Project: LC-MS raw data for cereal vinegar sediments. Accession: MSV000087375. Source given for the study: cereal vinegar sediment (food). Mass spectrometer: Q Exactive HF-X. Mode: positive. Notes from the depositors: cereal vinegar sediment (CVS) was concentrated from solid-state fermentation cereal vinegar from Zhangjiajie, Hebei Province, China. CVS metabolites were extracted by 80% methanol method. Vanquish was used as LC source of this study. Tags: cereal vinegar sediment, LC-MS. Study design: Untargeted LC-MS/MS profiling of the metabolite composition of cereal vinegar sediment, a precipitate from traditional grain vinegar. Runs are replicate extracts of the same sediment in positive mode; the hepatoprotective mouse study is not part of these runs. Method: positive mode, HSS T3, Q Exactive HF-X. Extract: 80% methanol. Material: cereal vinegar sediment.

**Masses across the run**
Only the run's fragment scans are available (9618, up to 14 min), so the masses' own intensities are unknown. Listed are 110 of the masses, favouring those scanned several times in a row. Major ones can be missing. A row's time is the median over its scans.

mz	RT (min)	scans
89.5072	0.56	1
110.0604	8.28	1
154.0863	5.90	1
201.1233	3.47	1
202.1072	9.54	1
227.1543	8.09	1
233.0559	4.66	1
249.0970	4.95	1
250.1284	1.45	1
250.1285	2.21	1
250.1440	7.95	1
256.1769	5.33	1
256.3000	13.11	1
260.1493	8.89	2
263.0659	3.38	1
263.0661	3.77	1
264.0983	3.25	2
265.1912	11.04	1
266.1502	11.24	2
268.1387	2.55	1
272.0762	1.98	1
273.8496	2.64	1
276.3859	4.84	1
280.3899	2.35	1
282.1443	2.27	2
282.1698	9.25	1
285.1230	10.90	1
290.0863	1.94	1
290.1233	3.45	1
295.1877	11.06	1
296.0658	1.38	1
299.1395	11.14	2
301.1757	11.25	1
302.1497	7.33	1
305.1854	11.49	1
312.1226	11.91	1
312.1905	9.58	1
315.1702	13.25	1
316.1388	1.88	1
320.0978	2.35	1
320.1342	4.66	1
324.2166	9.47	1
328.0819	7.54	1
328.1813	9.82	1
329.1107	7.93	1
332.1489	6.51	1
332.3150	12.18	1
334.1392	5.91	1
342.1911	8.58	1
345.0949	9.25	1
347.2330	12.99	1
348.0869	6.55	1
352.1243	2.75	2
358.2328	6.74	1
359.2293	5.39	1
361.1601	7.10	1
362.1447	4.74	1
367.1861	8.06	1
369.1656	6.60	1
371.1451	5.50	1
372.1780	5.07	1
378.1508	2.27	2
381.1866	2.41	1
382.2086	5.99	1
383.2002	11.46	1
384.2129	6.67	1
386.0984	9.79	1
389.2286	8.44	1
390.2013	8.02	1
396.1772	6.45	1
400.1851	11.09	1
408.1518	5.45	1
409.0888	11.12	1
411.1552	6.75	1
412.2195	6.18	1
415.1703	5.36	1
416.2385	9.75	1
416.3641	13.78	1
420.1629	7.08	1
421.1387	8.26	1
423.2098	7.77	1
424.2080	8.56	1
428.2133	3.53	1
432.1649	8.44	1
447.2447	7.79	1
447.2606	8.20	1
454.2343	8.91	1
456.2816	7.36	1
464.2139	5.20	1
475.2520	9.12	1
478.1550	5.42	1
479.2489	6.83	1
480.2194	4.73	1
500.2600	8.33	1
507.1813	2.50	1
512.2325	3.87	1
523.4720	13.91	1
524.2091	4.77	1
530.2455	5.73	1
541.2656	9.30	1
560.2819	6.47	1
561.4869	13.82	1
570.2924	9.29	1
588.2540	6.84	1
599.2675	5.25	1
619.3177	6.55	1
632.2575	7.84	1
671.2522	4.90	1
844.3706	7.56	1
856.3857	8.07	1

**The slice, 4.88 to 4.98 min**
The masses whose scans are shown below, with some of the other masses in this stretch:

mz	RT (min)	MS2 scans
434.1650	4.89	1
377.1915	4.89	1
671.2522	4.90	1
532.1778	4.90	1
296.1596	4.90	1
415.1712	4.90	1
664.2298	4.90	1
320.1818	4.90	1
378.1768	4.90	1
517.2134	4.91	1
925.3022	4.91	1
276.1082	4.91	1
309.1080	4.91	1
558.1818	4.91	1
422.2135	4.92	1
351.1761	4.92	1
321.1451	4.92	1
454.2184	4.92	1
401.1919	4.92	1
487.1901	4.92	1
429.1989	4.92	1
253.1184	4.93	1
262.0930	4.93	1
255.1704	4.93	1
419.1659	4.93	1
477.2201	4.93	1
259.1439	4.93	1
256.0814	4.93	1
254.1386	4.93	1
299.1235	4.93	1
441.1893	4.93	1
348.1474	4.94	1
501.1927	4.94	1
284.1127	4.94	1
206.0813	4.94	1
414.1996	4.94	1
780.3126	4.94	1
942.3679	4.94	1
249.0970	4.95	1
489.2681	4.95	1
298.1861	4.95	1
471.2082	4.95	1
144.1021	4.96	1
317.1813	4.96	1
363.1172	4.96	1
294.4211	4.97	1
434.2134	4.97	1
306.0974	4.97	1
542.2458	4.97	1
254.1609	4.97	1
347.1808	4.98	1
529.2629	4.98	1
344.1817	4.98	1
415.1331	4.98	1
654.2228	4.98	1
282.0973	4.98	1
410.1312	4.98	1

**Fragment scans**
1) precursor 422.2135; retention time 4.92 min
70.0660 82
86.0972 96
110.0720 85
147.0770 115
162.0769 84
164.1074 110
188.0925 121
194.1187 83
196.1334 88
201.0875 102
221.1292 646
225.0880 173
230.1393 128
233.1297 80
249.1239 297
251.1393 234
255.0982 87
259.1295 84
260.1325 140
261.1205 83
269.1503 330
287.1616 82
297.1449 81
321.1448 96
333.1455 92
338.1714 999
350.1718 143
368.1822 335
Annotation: Fragments with one fitting formula: 162.0769 C6H12NO4+, 147.0770 C5H11N2O3+, 110.0720 C5H8N3+, 86.0972 C5H12N+, 70.0660 C4H8N+. Candidate ion formulas, none certain: C18H36N3O4S2+ 0.10. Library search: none.

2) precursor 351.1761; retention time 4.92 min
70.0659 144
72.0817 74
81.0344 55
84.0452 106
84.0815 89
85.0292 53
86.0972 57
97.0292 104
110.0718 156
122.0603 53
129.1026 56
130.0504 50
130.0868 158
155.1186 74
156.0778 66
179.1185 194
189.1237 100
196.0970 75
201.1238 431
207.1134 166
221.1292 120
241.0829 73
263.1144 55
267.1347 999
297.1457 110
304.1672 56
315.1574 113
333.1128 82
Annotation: Likely formula C14H26N2O8 ([M+H]+, ion C14H27N2O8+).
Peak assignments: 315.1574 C14H23N2O6+ (loss of 2 H2O); 297.1457 C14H21N2O5+ (loss of 3 H2O); 267.1347 C13H19N2O4+; 263.1144 C11H19O7+ (loss of C3H8N2O); 221.1292 C12H17N2O2+; 207.1134 C11H15N2O2+; 201.1238 C9H17N2O3+ (loss of C5H10O5); 189.1237 C8H17N2O3+ (loss of C6H10O5); 179.1185 C10H15N2O+; 155.1186 C8H15N2O+ (loss of C6H12O7); 130.0868 C6H12NO2+; 130.0504 C5H8NO3+; 129.1026 C6H13N2O+; 122.0603 C7H8NO+; 97.0292 C5H5O2+; 86.0972 C5H12N+; 85.0292 C4H5O2+; 84.0815 C5H10N+; 84.0452 C4H6NO+; 81.0344 C5H5O+; 72.0817 C4H10N+; 70.0659 C4H8N+

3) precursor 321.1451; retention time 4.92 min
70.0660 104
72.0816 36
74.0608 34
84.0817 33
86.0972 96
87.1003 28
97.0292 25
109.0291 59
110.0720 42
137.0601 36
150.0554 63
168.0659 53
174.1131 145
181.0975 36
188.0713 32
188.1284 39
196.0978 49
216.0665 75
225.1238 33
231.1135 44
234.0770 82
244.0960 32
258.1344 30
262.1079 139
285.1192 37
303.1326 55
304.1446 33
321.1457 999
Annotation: Tentative composition C16H21N2O5+.
Peak assignments: 321.1457 precursor; 262.1079 C14H16NO4+ (loss of C2H5NO); 234.0770 C12H12NO4+ (loss of C4H9NO); 231.1135 C13H15N2O2+ (loss of C3H6O3); 225.1238 C11H17N2O3+ (loss of C5H4O2); 216.0665 C12H10NO3+ (loss of C4H11NO2); 196.0978 C10H14NO3+ (loss of C6H7NO2); 188.0713 C11H10NO2+ (loss of C5H11NO3); 181.0975 C9H13N2O2+ (loss of C7H8O3); 174.1131 C8H16NO3+ (loss of C8H5NO2); 168.0659 C8H10NO3+ (loss of C8H11NO2); 150.0554 C8H8NO2+ (loss of C8H13NO3); 137.0601 C8H9O2+ (loss of C8H12N2O3); 109.0291 C6H5O2+; 97.0292 C5H5O2+; 86.0972 C5H12N+; 84.0817 C5H10N+; 74.0608 C3H8NO+; 72.0816 C4H10N+; 70.0660 C4H8N+

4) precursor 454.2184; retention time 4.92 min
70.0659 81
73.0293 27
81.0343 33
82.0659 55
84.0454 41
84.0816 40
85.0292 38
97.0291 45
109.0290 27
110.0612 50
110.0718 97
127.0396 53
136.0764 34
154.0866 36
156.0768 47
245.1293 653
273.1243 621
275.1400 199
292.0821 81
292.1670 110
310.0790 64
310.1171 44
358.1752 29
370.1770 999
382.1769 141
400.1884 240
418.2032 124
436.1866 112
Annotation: Precursor loses 3 H2O to 400.1884, C6H10O5 to 292.1670. Fragments with one fitting formula: 127.0396 C6H7O3+, 110.0718 C5H8N3+, 110.0612 C6H8NO+, 82.0659 C5H8N+, 70.0659 C4H8N+. Candidate ion formulas, none certain: C21H32N3O8+ 0.43. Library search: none.

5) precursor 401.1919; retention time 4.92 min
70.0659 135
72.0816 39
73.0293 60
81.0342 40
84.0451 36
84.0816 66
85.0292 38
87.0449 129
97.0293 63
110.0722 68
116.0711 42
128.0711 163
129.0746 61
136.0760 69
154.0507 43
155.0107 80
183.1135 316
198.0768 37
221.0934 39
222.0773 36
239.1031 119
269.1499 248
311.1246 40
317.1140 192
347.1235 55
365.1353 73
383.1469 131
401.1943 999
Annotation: Precursor loses C5H8O4 to 269.1499. Fragments with one fitting formula: 154.0507 C7H8NO3+, 136.0760 C8H10NO+, 128.0711 C6H10NO2+, 116.0711 C5H10NO2+, 97.0293 C5H5O2+, 87.0449 C4H7O2+, 85.0292 C4H5O2+, 84.0816 C5H10N+, 84.0451 C4H6NO+, 81.0342 C5H5O+, 73.0293 C3H5O2+, 72.0816 C4H10N+, 70.0659 C4H8N+. Candidate ion formulas, none certain: C18H29N2O8+ 0.22. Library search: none.

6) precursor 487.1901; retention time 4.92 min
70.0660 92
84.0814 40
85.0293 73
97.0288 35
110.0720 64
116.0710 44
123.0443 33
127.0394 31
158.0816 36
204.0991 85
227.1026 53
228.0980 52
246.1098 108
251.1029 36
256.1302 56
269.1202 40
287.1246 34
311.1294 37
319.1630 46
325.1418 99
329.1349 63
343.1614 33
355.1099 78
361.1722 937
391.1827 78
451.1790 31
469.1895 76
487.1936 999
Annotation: Fragments with one fitting formula: 110.0720 C5H8N3+, 85.0293 C4H5O2+, 70.0660 C4H8N+. No formula scored well. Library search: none.

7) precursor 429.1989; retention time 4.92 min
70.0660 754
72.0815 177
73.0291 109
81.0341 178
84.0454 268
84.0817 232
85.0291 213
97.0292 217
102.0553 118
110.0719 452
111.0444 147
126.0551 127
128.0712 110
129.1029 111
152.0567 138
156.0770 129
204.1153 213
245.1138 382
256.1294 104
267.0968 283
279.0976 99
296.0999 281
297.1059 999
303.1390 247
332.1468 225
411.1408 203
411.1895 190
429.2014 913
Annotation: Precursor loses H2O to 411.1895. Fragments with one fitting formula: 156.0770 C6H10N3O2+, 129.1029 C6H13N2O+, 128.0712 C6H10NO2+, 111.0444 C6H7O2+, 110.0719 C5H8N3+, 102.0553 C4H8NO2+, 97.0292 C5H5O2+, 85.0291 C4H5O2+, 84.0817 C5H10N+, 84.0454 C4H6NO+, 81.0341 C5H5O+, 73.0291 C3H5O2+, 72.0815 C4H10N+, 70.0660 C4H8N+. Candidate ion formulas, none certain: C19H25N8O4+ 0.10. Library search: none.

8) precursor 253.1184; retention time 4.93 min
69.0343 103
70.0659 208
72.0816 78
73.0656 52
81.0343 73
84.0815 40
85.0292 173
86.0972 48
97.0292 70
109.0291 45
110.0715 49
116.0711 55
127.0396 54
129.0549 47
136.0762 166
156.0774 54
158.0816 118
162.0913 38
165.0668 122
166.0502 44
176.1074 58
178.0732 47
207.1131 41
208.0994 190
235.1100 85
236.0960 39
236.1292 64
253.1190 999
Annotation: Precursor loses H2O to 235.1100, CH2O2 to 207.1131. Fragments with one fitting formula: 158.0816 C7H12NO3+, 136.0762 C8H10NO+, 129.0549 C6H9O3+, 127.0396 C6H7O3+, 116.0711 C5H10NO2+, 110.0715 C5H8N3+, 109.0291 C6H5O2+, 97.0292 C5H5O2+, 86.0972 C5H12N+, 85.0292 C4H5O2+, 84.0815 C5H10N+, 81.0343 C5H5O+, 73.0656 C4H9O+, 72.0816 C4H10N+, 70.0659 C4H8N+, 69.0343 C4H5O+. No formula scored well. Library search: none.

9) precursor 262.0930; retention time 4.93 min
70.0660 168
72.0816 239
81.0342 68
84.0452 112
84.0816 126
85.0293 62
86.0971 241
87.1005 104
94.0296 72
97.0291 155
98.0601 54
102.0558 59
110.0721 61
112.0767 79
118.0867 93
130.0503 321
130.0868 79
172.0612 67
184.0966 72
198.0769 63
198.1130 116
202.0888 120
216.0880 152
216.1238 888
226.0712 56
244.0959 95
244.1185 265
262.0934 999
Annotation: Tentative composition C10H16NO7+.
Peak assignments: 262.0934 precursor; 226.0712 C10H12NO5+ (loss of 2 H2O); 216.0880 C9H14NO5+ (loss of CH2O2); 198.0769 C9H12NO4+ (loss of CH2O2 + H2O); 172.0612 C7H10NO4+ (loss of C3H6O3); 130.0868 C6H12NO2+ (loss of C4H4O5); 130.0503 C5H8NO3+ (loss of C5H8O4); 118.0867 C5H12NO2+ (loss of C5H4O5); 112.0767 C6H10NO+ (loss of C4H6O6); 102.0558 C4H8NO2+ (loss of C6H8O5); 98.0601 C5H8NO+ (loss of C5H8O6); 97.0291 C5H5O2+ (loss of C5H11NO5); 94.0296 C5H4NO+ (loss of C5H12O6); 86.0971 C5H12N+ (loss of C5H4O7); 85.0293 C4H5O2+ (loss of C6H11NO5); 84.0816 C5H10N+ (loss of C5H6O7); 84.0452 C4H6NO+ (loss of C6H10O6); 81.0342 C5H5O+ (loss of C5H11NO6); 72.0816 C4H10N+ (loss of C6H6O7); 70.0660 C4H8N+ (loss of C6H8O7)

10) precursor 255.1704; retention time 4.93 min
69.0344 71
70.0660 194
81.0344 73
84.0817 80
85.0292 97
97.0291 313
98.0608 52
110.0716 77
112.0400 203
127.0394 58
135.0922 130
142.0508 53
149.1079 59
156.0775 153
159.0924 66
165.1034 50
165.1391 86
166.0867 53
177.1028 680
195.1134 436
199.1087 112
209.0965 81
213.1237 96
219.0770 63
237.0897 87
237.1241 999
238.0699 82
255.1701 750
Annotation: Precursor loses C4H8 to 199.1087. Fragments with one fitting formula: 165.1391 C10H17N2+, 165.1034 C9H13N2O+, 149.1079 C9H13N2+, 142.0508 C6H8NO3+, 135.0922 C8H11N2+, 127.0394 C6H7O3+, 112.0400 C5H6NO2+, 98.0608 C5H8NO+, 97.0291 C5H5O2+, 85.0292 C4H5O2+, 84.0817 C5H10N+, 81.0344 C5H5O+, 70.0660 C4H8N+, 69.0344 C4H5O+. No formula scored well. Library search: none.

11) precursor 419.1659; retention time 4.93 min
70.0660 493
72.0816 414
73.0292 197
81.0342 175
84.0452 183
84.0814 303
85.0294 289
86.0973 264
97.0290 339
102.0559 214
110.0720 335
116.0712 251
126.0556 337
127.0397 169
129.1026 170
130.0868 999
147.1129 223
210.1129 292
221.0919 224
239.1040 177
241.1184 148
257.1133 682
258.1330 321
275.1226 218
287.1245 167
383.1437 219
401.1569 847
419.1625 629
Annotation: Precursor loses H2O to 401.1569, C5H8O4 to 287.1245, C6H10O5 to 257.1133, C6H12O6 to 239.1040. Fragments with one fitting formula: 147.1129 C6H15N2O2+, 130.0868 C6H12NO2+, 129.1026 C6H13N2O+, 127.0397 C6H7O3+, 126.0556 C6H8NO2+, 116.0712 C5H10NO2+, 110.0720 C5H8N3+, 102.0559 C4H8NO2+, 97.0290 C5H5O2+, 86.0973 C5H12N+, 85.0294 C4H5O2+, 84.0814 C5H10N+, 84.0452 C4H6NO+, 81.0342 C5H5O+, 73.0292 C3H5O2+, 72.0816 C4H10N+, 70.0660 C4H8N+. No formula scored well. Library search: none.

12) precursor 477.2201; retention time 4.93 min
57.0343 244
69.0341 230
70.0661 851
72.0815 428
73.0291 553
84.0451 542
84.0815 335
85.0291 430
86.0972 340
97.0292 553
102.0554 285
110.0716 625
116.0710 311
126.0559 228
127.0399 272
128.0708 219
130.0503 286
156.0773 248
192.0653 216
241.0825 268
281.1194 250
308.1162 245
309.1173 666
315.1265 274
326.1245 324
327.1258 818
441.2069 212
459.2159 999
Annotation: Fragments with one fitting formula: 156.0773 C6H10N3O2+, 130.0503 C5H8NO3+, 127.0399 C6H7O3+, 126.0559 C6H8NO2+, 116.0710 C5H10NO2+, 110.0716 C5H8N3+, 102.0554 C4H8NO2+, 97.0292 C5H5O2+, 86.0972 C5H12N+, 85.0291 C4H5O2+, 84.0815 C5H10N+, 84.0451 C4H6NO+, 73.0291 C3H5O2+, 72.0815 C4H10N+, 70.0661 C4H8N+, 69.0341 C4H5O+, 57.0343 C3H5O+. No formula scored well. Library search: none.

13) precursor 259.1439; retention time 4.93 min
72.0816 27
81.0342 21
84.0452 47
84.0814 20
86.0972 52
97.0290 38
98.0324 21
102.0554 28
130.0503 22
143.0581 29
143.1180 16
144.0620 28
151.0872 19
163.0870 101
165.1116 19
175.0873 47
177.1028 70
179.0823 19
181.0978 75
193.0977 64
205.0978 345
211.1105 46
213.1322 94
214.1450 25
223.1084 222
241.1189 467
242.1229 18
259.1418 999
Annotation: Precursor loses C6H6 to 181.0978. Fragments with one fitting formula: 102.0554 C4H8NO2+, 97.0290 C5H5O2+, 86.0972 C5H12N+, 84.0452 C4H6NO+, 72.0816 C4H10N+. No formula scored well. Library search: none.

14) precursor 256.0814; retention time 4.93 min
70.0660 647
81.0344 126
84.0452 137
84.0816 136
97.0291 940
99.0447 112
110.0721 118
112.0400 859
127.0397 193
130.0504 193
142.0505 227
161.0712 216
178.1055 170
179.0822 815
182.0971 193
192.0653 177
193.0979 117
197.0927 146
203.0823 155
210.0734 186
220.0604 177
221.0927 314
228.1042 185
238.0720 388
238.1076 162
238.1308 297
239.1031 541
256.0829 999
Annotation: Tentative composition C11H14NO6+. This ion alone may not settle the call.
Peak assignments: 256.0829 precursor; 238.0720 C11H12NO5+ (loss of H2O); 142.0505 C6H8NO3+ (loss of C5H6O3); 130.0504 C5H8NO3+ (loss of C6H6O3); 127.0397 C6H7O3+ (loss of C5H7NO3); 112.0400 C5H6NO2+ (loss of C6H8O4); 99.0447 C5H7O2+ (loss of C6H7NO4); 97.0291 C5H5O2+ (loss of C6H9NO4); 84.0816 C5H10N+ (loss of C6H4O6); 84.0452 C4H6NO+ (loss of C7H8O5); 81.0344 C5H5O+ (loss of C6H9NO5); 70.0660 C4H8N+ (loss of C7H6O6)

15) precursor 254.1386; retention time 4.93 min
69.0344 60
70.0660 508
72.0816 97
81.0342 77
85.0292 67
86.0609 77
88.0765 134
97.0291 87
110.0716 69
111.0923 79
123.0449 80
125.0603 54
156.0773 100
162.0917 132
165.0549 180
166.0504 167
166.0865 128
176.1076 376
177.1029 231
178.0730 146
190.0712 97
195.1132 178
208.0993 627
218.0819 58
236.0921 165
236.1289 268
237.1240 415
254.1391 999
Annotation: Composition C13H20NO4+; not identified further.
Peak assignments: 254.1391 precursor; 236.1289 C13H18NO3+ (loss of H2O); 176.1076 C11H14NO+ (loss of C2H6O3); 166.0865 C9H12NO2+ (loss of C4H8O2); 166.0504 C8H8NO3+ (loss of C5H12O); 165.0549 C9H9O3+ (loss of C4H11NO); 162.0917 C10H12NO+ (loss of C3H8O3); 125.0603 C7H9O2+ (loss of C6H11NO2); 123.0449 C7H7O2+ (loss of C6H13NO2); 97.0291 C5H5O2+ (loss of C8H15NO2); 88.0765 C4H10NO+ (loss of C9H10O3); 86.0609 C4H8NO+ (loss of C9H12O3); 85.0292 C4H5O2+ (loss of C9H15NO2); 81.0342 C5H5O+ (loss of C8H15NO3); 72.0816 C4H10N+ (loss of C9H10O4); 70.0660 C4H8N+ (loss of C9H12O4); 69.0344 C4H5O+ (loss of C9H15NO3)

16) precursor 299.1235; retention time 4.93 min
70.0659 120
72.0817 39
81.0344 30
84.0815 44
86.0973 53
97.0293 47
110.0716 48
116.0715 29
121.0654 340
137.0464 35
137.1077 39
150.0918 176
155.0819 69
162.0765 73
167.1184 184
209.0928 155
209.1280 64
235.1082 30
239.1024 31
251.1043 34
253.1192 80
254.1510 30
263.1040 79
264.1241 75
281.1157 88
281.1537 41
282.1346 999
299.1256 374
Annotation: Tentative composition C13H19N2O6+. This ion alone may not settle the call.

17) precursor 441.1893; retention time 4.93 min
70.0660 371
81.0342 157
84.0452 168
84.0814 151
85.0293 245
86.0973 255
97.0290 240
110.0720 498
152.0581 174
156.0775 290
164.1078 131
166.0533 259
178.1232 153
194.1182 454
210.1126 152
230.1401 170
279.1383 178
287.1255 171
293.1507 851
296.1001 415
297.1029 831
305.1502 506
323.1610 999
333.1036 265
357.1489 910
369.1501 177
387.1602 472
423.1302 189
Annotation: Precursor loses 3 H2O to 387.1602, C6H10O5 to 279.1383. Fragments with one fitting formula: 164.1078 C10H14NO+, 156.0775 C6H10N3O2+, 110.0720 C5H8N3+, 97.0290 C5H5O2+, 86.0973 C5H12N+, 85.0293 C4H5O2+, 84.0814 C5H10N+, 84.0452 C4H6NO+, 81.0342 C5H5O+, 70.0660 C4H8N+. No formula scored well. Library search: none.

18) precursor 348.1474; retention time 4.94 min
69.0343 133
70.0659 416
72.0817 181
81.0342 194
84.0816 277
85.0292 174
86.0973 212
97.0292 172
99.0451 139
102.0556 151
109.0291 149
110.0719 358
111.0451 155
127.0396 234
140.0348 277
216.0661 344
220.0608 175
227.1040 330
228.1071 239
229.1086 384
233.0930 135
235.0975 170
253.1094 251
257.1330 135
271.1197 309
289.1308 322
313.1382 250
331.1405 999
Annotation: Fragments with one fitting formula: 140.0348 C6H6NO3+, 127.0396 C6H7O3+, 111.0451 C6H7O2+, 110.0719 C5H8N3+, 109.0291 C6H5O2+, 102.0556 C4H8NO2+, 99.0451 C5H7O2+, 97.0292 C5H5O2+, 86.0973 C5H12N+, 85.0292 C4H5O2+, 84.0816 C5H10N+, 81.0342 C5H5O+, 72.0817 C4H10N+, 70.0659 C4H8N+, 69.0343 C4H5O+. No formula scored well. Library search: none.

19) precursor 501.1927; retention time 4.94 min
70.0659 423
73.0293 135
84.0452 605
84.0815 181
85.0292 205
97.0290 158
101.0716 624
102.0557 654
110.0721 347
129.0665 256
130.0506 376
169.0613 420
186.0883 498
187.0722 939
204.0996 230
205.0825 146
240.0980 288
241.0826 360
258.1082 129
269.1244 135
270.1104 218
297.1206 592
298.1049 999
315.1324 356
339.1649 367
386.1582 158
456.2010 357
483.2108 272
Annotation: Fragments with one fitting formula: 169.0613 C7H9N2O3+, 130.0506 C5H8NO3+, 129.0665 C5H9N2O2+, 110.0721 C5H8N3+, 102.0557 C4H8NO2+, 101.0716 C4H9N2O+, 97.0290 C5H5O2+, 85.0292 C4H5O2+, 84.0815 C5H10N+, 84.0452 C4H6NO+, 73.0293 C3H5O2+, 70.0659 C4H8N+. No formula scored well. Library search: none.

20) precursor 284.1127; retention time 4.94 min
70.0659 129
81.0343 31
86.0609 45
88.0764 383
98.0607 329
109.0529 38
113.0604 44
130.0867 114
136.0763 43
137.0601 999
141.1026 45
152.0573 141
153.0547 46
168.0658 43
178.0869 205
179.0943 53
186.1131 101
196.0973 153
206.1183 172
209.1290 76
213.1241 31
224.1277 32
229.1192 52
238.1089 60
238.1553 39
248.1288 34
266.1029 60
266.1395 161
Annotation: Composition C13H18NO6+; not identified further.
Peak assignments: 266.1029 C13H16NO5+ (loss of H2O); 238.1089 C12H16NO4+ (loss of CH2O2); 206.1183 C12H16NO2+ (loss of CH2O4); 196.0973 C10H14NO3+ (loss of C3H4O3); 186.1131 C9H16NO3+ (loss of C4H2O3); 178.0869 C10H12NO2+ (loss of C3H6O4); 168.0658 C8H10NO3+ (loss of C5H8O3); 153.0547 C8H9O3+ (loss of C5H9NO3); 137.0601 C8H9O2+ (loss of C5H9NO4); 136.0763 C8H10NO+ (loss of C5H8O5); 130.0867 C6H12NO2+ (loss of C7H6O4); 113.0604 C6H9O2+ (loss of C7H9NO4); 98.0607 C5H8NO+ (loss of C8H10O5); 88.0764 C4H10NO+ (loss of C9H8O5); 86.0609 C4H8NO+ (loss of C9H10O5); 70.0659 C4H8N+

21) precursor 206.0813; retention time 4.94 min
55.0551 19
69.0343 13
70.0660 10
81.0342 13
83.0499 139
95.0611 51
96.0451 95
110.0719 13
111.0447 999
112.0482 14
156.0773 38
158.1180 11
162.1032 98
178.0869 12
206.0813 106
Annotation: Composition C11H12NO3+; not identified further.
Peak assignments: 206.0813 precursor; 111.0447 C6H7O2+ (loss of C5H5NO); 96.0451 C5H6NO+ (loss of C6H6O2); 83.0499 C5H7O+ (loss of C6H5NO2)

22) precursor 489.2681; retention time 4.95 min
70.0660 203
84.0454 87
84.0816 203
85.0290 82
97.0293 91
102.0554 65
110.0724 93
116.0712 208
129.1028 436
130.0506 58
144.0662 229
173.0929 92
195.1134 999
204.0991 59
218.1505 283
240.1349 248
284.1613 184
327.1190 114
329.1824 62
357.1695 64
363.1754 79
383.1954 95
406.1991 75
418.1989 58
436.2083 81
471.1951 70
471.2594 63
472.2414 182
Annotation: Likely formula C20H36N6O8 ([M+H]+, ion C20H37N6O8+).
Peak assignments: 472.2414 C20H34N5O8+ (loss of NH3); 471.2594 C20H35N6O7+ (loss of H2O); 357.1695 C17H21N6O3+; 329.1824 C14H25N4O5+ (loss of C6H12N2O3); 284.1613 C13H22N3O4+; 240.1349 C11H18N3O3+; 218.1505 C9H20N3O3+; 204.0991 C7H14N3O4+; 195.1134 C10H15N2O2+; 173.0929 C7H13N2O3+; 144.0662 C6H10NO3+; 130.0506 C5H8NO3+; 129.1028 C6H13N2O+; 116.0712 C5H10NO2+; 110.0724 C5H8N3+; 102.0554 C4H8NO2+; 97.0293 C5H5O2+; 85.0290 C4H5O2+; 84.0816 C5H10N+; 84.0454 C4H6NO+; 70.0660 C4H8N+

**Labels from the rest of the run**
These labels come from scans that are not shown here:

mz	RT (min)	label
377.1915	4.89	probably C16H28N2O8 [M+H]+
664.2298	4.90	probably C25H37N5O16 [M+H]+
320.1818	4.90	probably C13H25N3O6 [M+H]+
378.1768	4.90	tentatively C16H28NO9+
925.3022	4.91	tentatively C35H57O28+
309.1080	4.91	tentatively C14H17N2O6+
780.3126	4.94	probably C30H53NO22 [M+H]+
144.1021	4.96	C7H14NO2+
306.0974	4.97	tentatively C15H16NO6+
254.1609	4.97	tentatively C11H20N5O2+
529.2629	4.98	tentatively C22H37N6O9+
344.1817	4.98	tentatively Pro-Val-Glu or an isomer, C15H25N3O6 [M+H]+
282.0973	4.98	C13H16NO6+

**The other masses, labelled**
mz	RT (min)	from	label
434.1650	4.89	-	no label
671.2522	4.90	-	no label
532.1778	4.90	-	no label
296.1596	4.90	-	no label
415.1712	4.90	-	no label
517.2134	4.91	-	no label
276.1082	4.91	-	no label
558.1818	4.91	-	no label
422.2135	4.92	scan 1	no label
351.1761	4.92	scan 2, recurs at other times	probably C14H26N2O8 [M+H]+ (perhaps background, or a peak's tail)
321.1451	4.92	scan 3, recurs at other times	tentatively C16H21N2O5+ (perhaps background, or a peak's tail)
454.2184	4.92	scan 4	no label
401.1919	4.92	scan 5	no label
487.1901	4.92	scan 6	no label
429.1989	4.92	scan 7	no label
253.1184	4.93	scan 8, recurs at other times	no label (perhaps background, or a peak's tail)
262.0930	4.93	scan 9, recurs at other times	tentatively C10H16NO7+ (perhaps background, or a peak's tail)
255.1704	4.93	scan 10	no label
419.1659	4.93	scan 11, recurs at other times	no label (perhaps background, or a peak's tail)
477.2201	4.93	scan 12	no label
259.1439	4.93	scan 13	no label
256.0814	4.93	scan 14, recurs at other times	tentatively C11H14NO6+ (perhaps background, or a peak's tail)
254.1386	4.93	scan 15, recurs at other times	C13H20NO4+ (perhaps background, or a peak's tail)
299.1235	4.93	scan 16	tentatively C13H19N2O6+
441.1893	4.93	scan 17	no label
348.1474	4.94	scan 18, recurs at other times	no label (perhaps background, or a peak's tail)
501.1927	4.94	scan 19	no label
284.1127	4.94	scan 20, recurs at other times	C13H18NO6+ (perhaps background, or a peak's tail)
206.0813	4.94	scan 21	C11H12NO3+
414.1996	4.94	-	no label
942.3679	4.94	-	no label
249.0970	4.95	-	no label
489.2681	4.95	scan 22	probably C20H36N6O8 [M+H]+
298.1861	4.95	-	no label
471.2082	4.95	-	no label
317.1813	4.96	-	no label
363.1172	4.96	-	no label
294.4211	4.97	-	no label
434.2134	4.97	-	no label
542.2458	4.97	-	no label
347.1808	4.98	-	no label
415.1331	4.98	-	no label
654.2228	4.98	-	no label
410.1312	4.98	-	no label